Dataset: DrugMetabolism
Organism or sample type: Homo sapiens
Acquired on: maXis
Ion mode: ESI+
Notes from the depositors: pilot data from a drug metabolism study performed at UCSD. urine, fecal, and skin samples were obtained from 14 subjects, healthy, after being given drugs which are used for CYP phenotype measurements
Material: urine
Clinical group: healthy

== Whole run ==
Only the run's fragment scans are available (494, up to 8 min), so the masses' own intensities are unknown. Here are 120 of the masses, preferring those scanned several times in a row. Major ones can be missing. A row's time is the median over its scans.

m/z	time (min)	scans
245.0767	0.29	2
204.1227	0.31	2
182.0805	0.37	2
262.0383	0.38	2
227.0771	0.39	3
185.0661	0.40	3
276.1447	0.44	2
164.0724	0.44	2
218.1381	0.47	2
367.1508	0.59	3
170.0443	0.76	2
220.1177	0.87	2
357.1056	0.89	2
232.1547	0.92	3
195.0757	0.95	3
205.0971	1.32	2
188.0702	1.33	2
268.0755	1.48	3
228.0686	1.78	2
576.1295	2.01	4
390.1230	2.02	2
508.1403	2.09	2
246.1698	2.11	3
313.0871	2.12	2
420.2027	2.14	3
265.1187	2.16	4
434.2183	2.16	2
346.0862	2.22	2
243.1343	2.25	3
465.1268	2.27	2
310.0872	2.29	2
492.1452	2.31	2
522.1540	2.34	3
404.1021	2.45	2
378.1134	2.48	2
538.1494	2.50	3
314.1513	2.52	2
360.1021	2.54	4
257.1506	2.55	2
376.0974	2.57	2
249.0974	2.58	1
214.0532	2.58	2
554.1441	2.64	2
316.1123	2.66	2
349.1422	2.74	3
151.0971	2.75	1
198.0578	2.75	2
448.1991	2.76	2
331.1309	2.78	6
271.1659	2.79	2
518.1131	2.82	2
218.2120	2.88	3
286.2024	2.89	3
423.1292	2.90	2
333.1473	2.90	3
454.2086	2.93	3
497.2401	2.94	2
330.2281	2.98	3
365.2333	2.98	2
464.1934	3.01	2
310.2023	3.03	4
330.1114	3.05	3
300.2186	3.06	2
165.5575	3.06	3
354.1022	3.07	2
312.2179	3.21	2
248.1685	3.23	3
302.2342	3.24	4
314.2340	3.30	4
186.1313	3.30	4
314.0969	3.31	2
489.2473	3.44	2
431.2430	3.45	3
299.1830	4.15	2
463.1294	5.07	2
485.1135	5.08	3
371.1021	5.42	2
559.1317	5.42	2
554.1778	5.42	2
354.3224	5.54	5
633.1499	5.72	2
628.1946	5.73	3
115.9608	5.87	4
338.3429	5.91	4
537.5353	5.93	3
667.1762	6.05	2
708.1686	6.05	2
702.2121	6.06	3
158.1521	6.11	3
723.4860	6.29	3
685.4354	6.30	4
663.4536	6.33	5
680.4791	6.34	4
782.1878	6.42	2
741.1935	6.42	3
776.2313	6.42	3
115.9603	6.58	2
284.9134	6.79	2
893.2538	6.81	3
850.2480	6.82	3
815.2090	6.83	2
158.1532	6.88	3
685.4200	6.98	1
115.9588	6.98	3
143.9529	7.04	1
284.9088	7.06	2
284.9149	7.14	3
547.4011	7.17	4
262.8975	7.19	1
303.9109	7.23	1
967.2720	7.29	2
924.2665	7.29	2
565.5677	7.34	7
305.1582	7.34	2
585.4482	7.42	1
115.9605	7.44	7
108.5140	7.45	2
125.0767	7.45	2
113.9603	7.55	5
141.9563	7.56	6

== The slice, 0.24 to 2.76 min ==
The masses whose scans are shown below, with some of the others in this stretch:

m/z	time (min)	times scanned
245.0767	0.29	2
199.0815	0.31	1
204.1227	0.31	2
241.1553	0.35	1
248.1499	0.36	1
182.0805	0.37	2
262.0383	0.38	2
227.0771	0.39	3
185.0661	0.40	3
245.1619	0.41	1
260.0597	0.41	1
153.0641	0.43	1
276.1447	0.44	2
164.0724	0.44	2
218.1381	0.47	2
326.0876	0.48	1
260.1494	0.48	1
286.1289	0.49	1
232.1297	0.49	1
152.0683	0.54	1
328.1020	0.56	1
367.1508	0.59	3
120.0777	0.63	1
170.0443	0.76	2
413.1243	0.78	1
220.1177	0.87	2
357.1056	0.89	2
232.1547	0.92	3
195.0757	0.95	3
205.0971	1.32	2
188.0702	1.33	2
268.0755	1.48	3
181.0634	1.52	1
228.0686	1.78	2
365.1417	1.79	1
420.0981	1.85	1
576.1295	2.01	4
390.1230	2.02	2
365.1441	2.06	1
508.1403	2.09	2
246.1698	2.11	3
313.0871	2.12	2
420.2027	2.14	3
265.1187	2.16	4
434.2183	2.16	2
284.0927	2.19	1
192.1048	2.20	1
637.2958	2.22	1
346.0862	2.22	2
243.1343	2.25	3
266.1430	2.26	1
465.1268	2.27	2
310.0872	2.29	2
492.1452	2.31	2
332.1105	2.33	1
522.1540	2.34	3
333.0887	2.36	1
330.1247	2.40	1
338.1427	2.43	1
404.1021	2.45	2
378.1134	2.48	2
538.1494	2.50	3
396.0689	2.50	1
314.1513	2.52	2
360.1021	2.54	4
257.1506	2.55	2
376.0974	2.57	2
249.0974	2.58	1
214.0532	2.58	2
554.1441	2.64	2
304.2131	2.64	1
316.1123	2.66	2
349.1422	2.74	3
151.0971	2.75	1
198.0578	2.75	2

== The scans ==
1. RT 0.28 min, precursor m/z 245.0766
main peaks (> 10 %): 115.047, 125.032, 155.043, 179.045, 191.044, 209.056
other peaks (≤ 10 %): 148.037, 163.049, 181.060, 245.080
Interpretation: Formula C9H12N2O6, ion [M+H]+. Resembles Pseudouridine (OC1C(CO)OC(c2cnc(O)nc2O)C1O) but not peak for peak; possibly an isomer. Class: Nucleosides, nucleotides, and analogues > Nucleoside and nucleotide analogues.
Peak assignments:
- 209.056 C9H9N2O4+ (loss of 2 H2O)
- 191.044 C9H7N2O3+ (loss of 3 H2O)
- 179.045 C8H7N2O3+
- 163.049 C8H7N2O2+
- 155.043 C6H7N2O3+ (loss of C3H6O3)
- 148.037 C8H6NO2+
- 125.032 C5H5N2O2+ (loss of C4H8O4)

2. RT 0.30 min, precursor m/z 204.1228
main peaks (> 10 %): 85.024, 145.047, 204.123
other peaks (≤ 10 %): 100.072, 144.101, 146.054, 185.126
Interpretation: Composition C9H18NO4+; not identified further.

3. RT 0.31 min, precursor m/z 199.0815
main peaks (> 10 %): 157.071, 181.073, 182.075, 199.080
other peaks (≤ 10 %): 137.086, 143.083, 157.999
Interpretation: Likely formula C7H10N4O3 ([M+H]+, ion C7H11N4O3+). A better scan would help confirm this.
Peak assignments:
- 199.080 precursor
- 181.073 C7H9N4O2+ (loss of H2O)
- 157.071 C5H9N4O2+ (loss of C2H2O)

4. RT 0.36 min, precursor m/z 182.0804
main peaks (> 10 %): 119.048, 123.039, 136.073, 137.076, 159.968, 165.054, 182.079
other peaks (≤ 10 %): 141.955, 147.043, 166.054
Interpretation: Composition C9H12NO3+; not identified further. A better scan would help confirm this.

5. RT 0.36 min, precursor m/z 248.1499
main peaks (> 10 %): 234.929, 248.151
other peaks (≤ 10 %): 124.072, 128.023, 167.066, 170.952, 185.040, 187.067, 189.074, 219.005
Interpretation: Tentative composition C11H22NO5+. A better scan would help confirm this.

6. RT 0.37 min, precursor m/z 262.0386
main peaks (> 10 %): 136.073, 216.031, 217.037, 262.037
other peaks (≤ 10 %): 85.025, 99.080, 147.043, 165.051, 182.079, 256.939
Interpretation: [M+H]+ of C9H11NO6S, probably tyrosine O-sulfate, NC(Cc1ccc(OS(=O)(=O)O)cc1)C(=O)O. Likely class: Carboxylic acids and derivatives.
Peak assignments:
- 262.037 precursor
- 216.031 C8H10NO4S+ (loss of CH2O2)
- 182.079 C9H12NO3+ (loss of SO3)
- 99.080 C6H11O+ (loss of C3HNO5S)
Ranked candidates for C9H11NO6S [M+H]+:
- tyrosine O-sulfate, NC(Cc1ccc(OS(=O)(=O)O)cc1)C(=O)O (0.70)
- N-sulfotyrosine, O=C(O)C(Cc1ccc(O)cc1)NS(=O)(=O)O (0.04)
- other (0.26)

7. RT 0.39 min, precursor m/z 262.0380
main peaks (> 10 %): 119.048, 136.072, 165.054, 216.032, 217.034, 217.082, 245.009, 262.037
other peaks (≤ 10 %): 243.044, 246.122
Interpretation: Likely formula C9H11NO6S ([M+H]+, ion C9H12NO6S+). Likely class: Carboxylic acids and derivatives.
Peak assignments:
- 262.037 precursor
- 245.009 C9H9O6S+ (loss of NH3)
- 216.032 C8H10NO4S+ (loss of CH2O2)
- 165.054 C9H9O3+ (loss of H3NO3S)
- 119.048 C8H7O+ (loss of CH5NO5S)
Ranked candidates for C9H11NO6S [M+H]+:
- tyrosine O-sulfate, NC(Cc1ccc(OS(=O)(=O)O)cc1)C(=O)O (0.44)
- 2-amino-3-(2-sulfooxyphenyl)propanoic acid, NC(Cc1ccccc1OS(=O)(=O)O)C(=O)O (0.11)
- N-sulfotyrosine, O=C(O)C(Cc1ccc(O)cc1)NS(=O)(=O)O (0.03)
- other (0.42)

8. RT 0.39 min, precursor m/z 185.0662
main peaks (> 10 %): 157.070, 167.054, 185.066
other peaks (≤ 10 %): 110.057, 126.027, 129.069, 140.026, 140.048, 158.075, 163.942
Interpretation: Composition C6H9N4O3+; not identified further. Possibly formed in the source.
Peak assignments:
- 185.066 precursor
- 157.070 C5H9N4O2+ (loss of CO)

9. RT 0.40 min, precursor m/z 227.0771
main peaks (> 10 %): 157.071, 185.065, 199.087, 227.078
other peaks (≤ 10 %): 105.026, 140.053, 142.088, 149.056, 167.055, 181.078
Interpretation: Likely formula C8H10N4O4 ([M+H]+, ion C8H11N4O4+).
Peak assignments:
- 227.078 precursor
- 185.065 C6H9N4O3+ (loss of C2H2O)
- 167.055 C6H7N4O2+ (loss of C2H4O2)
- 157.071 C5H9N4O2+ (loss of C3H2O2)
- 149.056 C4H9N2O4+ (loss of C4H2N2)
Ranked candidates for C8H10N4O4 [M+H]+:
- 5-Acetylamino-6-formylamino-3-methyluracil, CC(=O)Nc1c(NC=O)[nH]c(=O)n(C)c1=O (0.47)
- CC(=O)N1C(=O)NC2C1NC(=O)N2C(C)=O (0.05)
- CC(=O)N1C(=O)NC2NC(=O)N(C(C)=O)C21 (0.04)
- other (0.44)

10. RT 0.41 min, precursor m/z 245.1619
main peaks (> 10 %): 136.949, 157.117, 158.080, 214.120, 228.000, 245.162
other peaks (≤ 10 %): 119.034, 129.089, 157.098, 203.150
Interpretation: Mass differences fit CH5N to 214.120, C2H2O to 203.150.

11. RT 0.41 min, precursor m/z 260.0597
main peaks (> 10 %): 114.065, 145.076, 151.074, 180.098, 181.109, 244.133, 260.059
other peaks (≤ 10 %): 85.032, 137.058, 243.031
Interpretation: Composition C10H14NO5S+; not identified further. A better scan would help confirm this.

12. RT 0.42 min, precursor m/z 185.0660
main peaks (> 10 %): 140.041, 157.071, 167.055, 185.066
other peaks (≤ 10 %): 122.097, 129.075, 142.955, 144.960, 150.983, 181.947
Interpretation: Composition C6H9N4O3+; not identified further. Possibly formed in the source.
Peak assignments:
- 185.066 precursor
- 167.055 C6H7N4O2+ (loss of H2O)
- 157.071 C5H9N4O2+ (loss of CO)
- 129.075 C4H9N4O+ (loss of C2O2)

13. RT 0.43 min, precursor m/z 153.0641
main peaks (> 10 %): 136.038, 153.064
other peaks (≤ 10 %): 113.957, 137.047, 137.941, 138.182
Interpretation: Likely formula C7H8N2O2 ([M+H]+, ion C7H9N2O2+). A better scan would help confirm this.
Peak assignments:
- 153.064 precursor
- 136.038 C7H6NO2+ (loss of NH3)
Ranked candidates for C7H8N2O2 [M+H]+:
- N1-Methyl-4-pyridone-3-carboxamide, Cn1ccc(=O)c(C(N)=O)c1 (0.22)
- other (0.78)

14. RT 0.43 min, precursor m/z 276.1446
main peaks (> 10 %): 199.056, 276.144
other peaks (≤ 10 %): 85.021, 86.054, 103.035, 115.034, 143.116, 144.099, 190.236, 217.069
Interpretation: Tentative composition C12H22NO6+. A better scan would help confirm this.

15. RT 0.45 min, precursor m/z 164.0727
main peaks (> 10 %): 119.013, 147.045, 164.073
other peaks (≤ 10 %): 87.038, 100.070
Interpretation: Candidate ion formulas, none certain: C6H14NO2S+ 0.15. Mass differences fit NH3 to 147.045.

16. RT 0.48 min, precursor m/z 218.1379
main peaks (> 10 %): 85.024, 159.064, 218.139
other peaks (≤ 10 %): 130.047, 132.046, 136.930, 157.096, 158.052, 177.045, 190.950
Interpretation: Composition C10H20NO4+; not identified further. A better scan would help confirm this.

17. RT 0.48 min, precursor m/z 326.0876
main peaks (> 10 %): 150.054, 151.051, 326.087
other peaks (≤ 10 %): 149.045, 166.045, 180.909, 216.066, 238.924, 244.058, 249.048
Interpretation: Likely formula C14H15NO8 ([M+H]+, ion C14H16NO8+). Likely class: Organooxygen compounds. A better scan would help confirm this.
Peak assignments:
- 326.087 precursor
- 244.058 C13H10NO4+
- 216.066 C12H10NO3+ (loss of C2H6O5)
- 150.054 C8H8NO2+ (loss of C6H8O6)
- 149.045 C5H9O5+ (loss of C9H7NO3)

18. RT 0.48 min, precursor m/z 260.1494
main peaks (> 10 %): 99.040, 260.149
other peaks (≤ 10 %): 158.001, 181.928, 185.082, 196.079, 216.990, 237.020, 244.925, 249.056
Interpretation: Composition C12H22NO5+; not identified further. A better scan would help confirm this.

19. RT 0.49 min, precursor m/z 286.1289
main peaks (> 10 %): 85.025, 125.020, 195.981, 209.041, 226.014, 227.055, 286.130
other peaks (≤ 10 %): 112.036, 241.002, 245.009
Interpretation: Composition C13H20NO6+; not identified further. A better scan would help confirm this. Much of the strong signal is not assigned to this ion.

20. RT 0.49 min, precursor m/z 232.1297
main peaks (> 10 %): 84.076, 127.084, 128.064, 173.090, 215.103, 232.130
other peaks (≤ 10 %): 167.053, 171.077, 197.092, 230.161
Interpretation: Tentatively N-acetylhomocitrulline, CC(=O)NC(CCCCNC(N)=O)C(=O)O (C9H17N3O4, [M+H]+). Likely class: Carboxylic acids and derivatives.
Peak assignments:
- 232.130 precursor
- 215.103 C9H15N2O4+ (loss of NH3)
- 197.092 C9H13N2O3+ (loss of H2O + NH3)
- 173.090 C7H13N2O3+ (loss of C2H5NO)
- 171.077 C7H11N2O3+ (loss of C2H7NO)
- 127.084 C6H11N2O+ (loss of C3H7NO3)
Ranked candidates:
- N-acetylhomocitrulline, CC(=O)NC(CCCCNC(N)=O)C(=O)O as [M+H]+ (0.56)
- N-[4-(2,5-dioxo-1,3-oxazolidin-4-yl)butyl]acetamide, CC(=O)NCCCCC1NC(=O)OC1=O as [M+NH4]+ (0.04)
- (5-acetamido-6-amino-6-oxohexyl)carbamic acid, CC(=O)NC(CCCCNC(=O)O)C(N)=O as [M+H]+ (0.03)
- other (0.37)

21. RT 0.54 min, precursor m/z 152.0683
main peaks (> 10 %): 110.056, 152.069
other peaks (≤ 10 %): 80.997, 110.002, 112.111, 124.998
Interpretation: Tentative composition C6H11NNaO2+.

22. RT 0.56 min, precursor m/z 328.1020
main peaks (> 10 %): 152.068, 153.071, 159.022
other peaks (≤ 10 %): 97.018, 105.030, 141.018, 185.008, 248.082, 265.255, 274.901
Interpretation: Tentative composition C14H18NO8+. Likely class: Organooxygen compounds. A better scan would help confirm this.
Peak assignments:
- 185.008 C7H5O6+ (loss of C7H13NO2)
- 141.018 C6H5O4+ (loss of C8H13NO4)

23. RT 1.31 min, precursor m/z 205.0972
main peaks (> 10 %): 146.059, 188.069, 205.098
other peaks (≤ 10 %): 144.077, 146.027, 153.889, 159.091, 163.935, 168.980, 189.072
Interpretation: Putatively Tryptophan (C11H12N2O2, [M+H]+): c1cccc2[nH]cc(CC(N)C(=O)O)c12 The isomer O=C(O)CNCc1c[nH]c2ccccc12 fits about as well. Compound class: Organoheterocyclic compounds > Indoles and derivatives.
Peak assignments:
- 205.098 precursor
- 188.069 C11H10NO2+ (loss of NH3)
- 159.091 C10H11N2+ (loss of CH2O2)
- 146.059 C9H8NO+ (loss of C2H5NO)

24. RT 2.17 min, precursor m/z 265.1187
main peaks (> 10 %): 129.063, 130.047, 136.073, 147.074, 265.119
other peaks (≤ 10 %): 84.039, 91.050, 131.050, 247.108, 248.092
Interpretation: Level 2: Phenylacetylglutamine | C13H16N2O4 | [M+H]+ | O=C(O)C(CCC(N)=O)NC(=O)Cc1ccccc1. Compound class: Carboxylic acids and derivatives.
Peak assignments:
- 265.119 precursor
- 248.092 C13H14NO4+ (loss of NH3)
- 247.108 C13H15N2O3+ (loss of H2O)
- 147.074 C5H11N2O3+ (loss of C8H6O)
- 136.073 C8H10NO+ (loss of C5H7NO3)
- 91.050 C2H7N2O2+ (loss of C11H10O2)

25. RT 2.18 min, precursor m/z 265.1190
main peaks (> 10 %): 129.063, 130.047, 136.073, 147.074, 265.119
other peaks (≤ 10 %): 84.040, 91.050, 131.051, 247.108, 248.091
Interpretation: Putatively Phenylacetylglutamine (C13H16N2O4, [M+H]+): O=C(N)CCC(NC(=O)Cc1ccccc1)C(=O)O. Class: Carboxylic acids and derivatives.
Peak assignments:
- 265.119 precursor
- 248.091 C13H14NO4+ (loss of NH3)
- 247.108 C13H15N2O3+ (loss of H2O)
- 147.074 C5H11N2O3+ (loss of C8H6O)
- 136.073 C8H10NO+ (loss of C5H7NO3)
- 91.050 C2H7N2O2+ (loss of C11H10O2)

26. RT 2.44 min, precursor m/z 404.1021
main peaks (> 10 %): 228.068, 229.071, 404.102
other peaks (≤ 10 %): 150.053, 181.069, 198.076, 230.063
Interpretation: Mass differences fit C6H8O6 to 228.068.

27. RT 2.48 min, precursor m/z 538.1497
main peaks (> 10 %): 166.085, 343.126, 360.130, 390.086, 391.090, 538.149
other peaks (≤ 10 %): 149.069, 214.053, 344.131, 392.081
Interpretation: C23H27N3O10S, [M+H]+, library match (level 2). SMILES COc1ccc2[nH]c(S(=O)Cc3ncc(COC4OC(C(=O)O)C(O)C(O)C4O)c(OC)c3C)nc2c1 Isomers are not excluded.
Peak assignments:
- 538.149 precursor
- 166.085 C9H12NO2+
- 149.069 C8H9N2O+

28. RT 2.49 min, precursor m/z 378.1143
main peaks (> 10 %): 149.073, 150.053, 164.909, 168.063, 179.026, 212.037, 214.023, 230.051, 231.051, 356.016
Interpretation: Likely formula C17H19N3O5S ([M+H]+, ion C17H20N3O5S+).
Peak assignments:
- 212.037 C9H10NO3S+ (loss of C8H10N2O2)
- 179.026 C8H7N2OS+ (loss of C9H13NO4)
- 168.063 C8H10NO3+
- 150.053 C8H8NO2+
- 149.073 C5H13N2OS+
Ranked candidates for C17H19N3O5S [M+H]+:
- COc1ccc2nc(S(=O)Cc3ncc(CO)c(OC)c3CO)[nH]c2c1 (in silico) (0.17)
- other (0.83)

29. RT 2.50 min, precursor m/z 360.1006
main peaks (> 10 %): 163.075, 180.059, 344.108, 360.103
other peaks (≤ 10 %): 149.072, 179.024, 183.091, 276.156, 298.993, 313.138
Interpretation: Elutes with scan 28, and the two masses fit one molecule, C17H19N3O5S, as [M+H]+ there and [M+H-H2O]+ here. The ion is then C17H18N3O4S+.

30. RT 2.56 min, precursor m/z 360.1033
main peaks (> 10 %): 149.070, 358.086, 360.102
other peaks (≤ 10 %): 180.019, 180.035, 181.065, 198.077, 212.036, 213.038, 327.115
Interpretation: Comes out with scan 28, and together they fit one molecule, C17H19N3O5S, as [M+H]+ there and [M+H-H2O]+ here. Without that clue: Tentatively Omeprazole sulfide 5-carboxylic acid, COc1ccc2nc(SCc3ncc(C(=O)O)c(OC)c3C)[nH]c2c1 (C17H17N3O4S, [M+H]+). Likely class: Benzimidazoles.
Peak assignments:
- 360.102 precursor
- 212.036 C9H10NO3S+ (loss of C8H8N2O)
- 149.070 C8H9N2O+
Ranked candidates for C17H17N3O4S [M+H]+:
- Omeprazole sulfide 5-carboxylic acid, COc1ccc2nc(SCc3ncc(C(=O)O)c(OC)c3C)[nH]c2c1 (0.61)
- COC(=O)c1cnc(CSc2nc3ccc(OC)cc3[nH]2)cc1OC (in silico) (0.05)
- COC(=O)c1c[nH]c(CSc2nc3ccc(OC)cc3[nH]2)c(C)c1=O (in silico) (0.03)
- other (0.31)

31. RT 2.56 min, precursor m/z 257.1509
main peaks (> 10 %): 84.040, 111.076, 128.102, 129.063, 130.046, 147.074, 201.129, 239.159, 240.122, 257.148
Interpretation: Composition C12H21N2O4+; not identified further. Much of the strong signal is not assigned to this ion.

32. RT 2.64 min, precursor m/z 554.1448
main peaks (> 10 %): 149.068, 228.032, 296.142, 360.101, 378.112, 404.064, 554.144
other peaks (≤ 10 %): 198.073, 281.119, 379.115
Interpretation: Tentative composition C23H28N3O11S+.

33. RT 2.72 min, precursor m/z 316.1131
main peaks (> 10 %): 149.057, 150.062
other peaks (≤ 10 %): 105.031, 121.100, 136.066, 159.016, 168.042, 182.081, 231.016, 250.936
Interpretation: Likely formula C16H17N3O2S ([M+H]+, ion C16H18N3O2S+). A better scan would help confirm this.
Peak assignments:
- 168.042 C11H6NO+ (loss of C5H12N2OS)
- 121.100 C9H13+ (loss of C7H5N3O2S)

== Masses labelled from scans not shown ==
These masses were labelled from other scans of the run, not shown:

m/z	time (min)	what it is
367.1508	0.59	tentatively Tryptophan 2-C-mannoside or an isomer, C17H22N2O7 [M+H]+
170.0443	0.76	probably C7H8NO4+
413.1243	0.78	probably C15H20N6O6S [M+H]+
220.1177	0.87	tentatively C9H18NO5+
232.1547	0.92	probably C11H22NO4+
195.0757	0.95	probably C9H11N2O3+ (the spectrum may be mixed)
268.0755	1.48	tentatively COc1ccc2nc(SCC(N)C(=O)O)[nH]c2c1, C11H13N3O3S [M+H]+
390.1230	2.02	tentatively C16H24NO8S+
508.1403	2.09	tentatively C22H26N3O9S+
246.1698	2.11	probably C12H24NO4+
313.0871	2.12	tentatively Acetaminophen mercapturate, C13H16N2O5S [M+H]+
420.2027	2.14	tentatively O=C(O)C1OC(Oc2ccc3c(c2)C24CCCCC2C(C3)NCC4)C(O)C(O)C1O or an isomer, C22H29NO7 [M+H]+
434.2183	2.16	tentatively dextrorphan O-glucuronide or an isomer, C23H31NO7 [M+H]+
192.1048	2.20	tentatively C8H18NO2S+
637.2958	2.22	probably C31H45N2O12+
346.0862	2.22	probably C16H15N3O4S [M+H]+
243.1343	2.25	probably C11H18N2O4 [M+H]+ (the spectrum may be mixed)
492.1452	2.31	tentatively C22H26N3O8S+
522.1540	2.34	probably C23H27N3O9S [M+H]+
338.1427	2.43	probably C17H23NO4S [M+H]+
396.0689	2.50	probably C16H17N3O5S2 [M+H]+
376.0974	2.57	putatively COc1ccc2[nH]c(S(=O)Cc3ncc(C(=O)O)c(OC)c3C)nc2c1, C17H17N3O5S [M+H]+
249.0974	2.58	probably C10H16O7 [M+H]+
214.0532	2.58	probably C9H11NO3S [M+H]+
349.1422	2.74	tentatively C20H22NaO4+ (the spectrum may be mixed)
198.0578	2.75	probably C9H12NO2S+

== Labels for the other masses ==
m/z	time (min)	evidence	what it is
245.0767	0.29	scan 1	tentatively Pseudouridine or an isomer, C9H12N2O6 [M+H]+
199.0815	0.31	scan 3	probably C7H10N4O3 [M+H]+
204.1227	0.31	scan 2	probably C9H18NO4+
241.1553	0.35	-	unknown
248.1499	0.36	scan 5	tentatively C11H22NO5+
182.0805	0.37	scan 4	probably C9H12NO3+
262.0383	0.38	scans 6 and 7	likely tyrosine O-sulfate, C9H11NO6S [M+H]+
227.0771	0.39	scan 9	probably C8H10N4O4 [M+H]+
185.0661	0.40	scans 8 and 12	probably C6H9N4O3+
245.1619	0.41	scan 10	unknown
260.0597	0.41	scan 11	probably C10H14NO5S+
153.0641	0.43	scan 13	probably C7H8N2O2 [M+H]+
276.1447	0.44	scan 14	tentatively C12H22NO6+
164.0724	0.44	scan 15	unknown
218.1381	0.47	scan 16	probably C10H20NO4+
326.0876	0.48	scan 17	probably C14H15NO8 [M+H]+
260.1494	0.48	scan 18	probably C12H22NO5+
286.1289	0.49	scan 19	probably C13H20NO6+ (the spectrum may be mixed)
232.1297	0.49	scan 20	tentatively N-acetylhomocitrulline, C9H17N3O4 [M+H]+
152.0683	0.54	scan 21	tentatively C6H11NNaO2+
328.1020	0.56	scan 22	tentatively C14H18NO8+
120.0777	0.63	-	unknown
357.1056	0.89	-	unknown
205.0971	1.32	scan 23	putatively Tryptophan or an isomer, C11H12N2O2 [M+H]+
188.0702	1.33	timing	probably [M+H-NH3]+ of the molecule that gives 205.0971 (putatively Tryptophan or an isomer)
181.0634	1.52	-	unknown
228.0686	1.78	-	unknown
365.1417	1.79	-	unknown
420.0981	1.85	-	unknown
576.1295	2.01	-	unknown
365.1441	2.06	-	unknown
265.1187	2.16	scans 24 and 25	putatively Phenylacetylglutamine, C13H16N2O4 [M+H]+
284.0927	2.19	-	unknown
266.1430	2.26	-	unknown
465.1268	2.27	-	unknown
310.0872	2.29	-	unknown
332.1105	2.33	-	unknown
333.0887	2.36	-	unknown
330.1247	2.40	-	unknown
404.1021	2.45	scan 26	unknown
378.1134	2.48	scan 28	probably C17H19N3O5S [M+H]+
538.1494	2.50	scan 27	putatively COc1ccc2[nH]c(S(=O)Cc3ncc(COC4OC(C(=O)O)C(O)C(O)C4O)c(OC)c3C)nc2c1 or an isomer, C23H27N3O10S [M+H]+
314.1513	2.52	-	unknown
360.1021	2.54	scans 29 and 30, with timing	tentatively Omeprazole sulfide 5-carboxylic acid, C17H17N3O4S [M+H]+, though it may just be [M+H-H2O]+ of the molecule that gives 378.1134 (C17H19N3O5S)
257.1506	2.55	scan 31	probably C12H21N2O4+ (the spectrum may be mixed)
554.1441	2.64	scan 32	tentatively C23H28N3O11S+
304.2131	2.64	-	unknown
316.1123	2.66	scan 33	probably C16H17N3O2S [M+H]+
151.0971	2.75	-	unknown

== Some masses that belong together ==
- At 1.32 min, 2 masses probably come from one molecule, putatively Tryptophan or an isomer (C11H12N2O2): 205.0971 [M+H]+ and 188.0702 [M+H-NH3]+.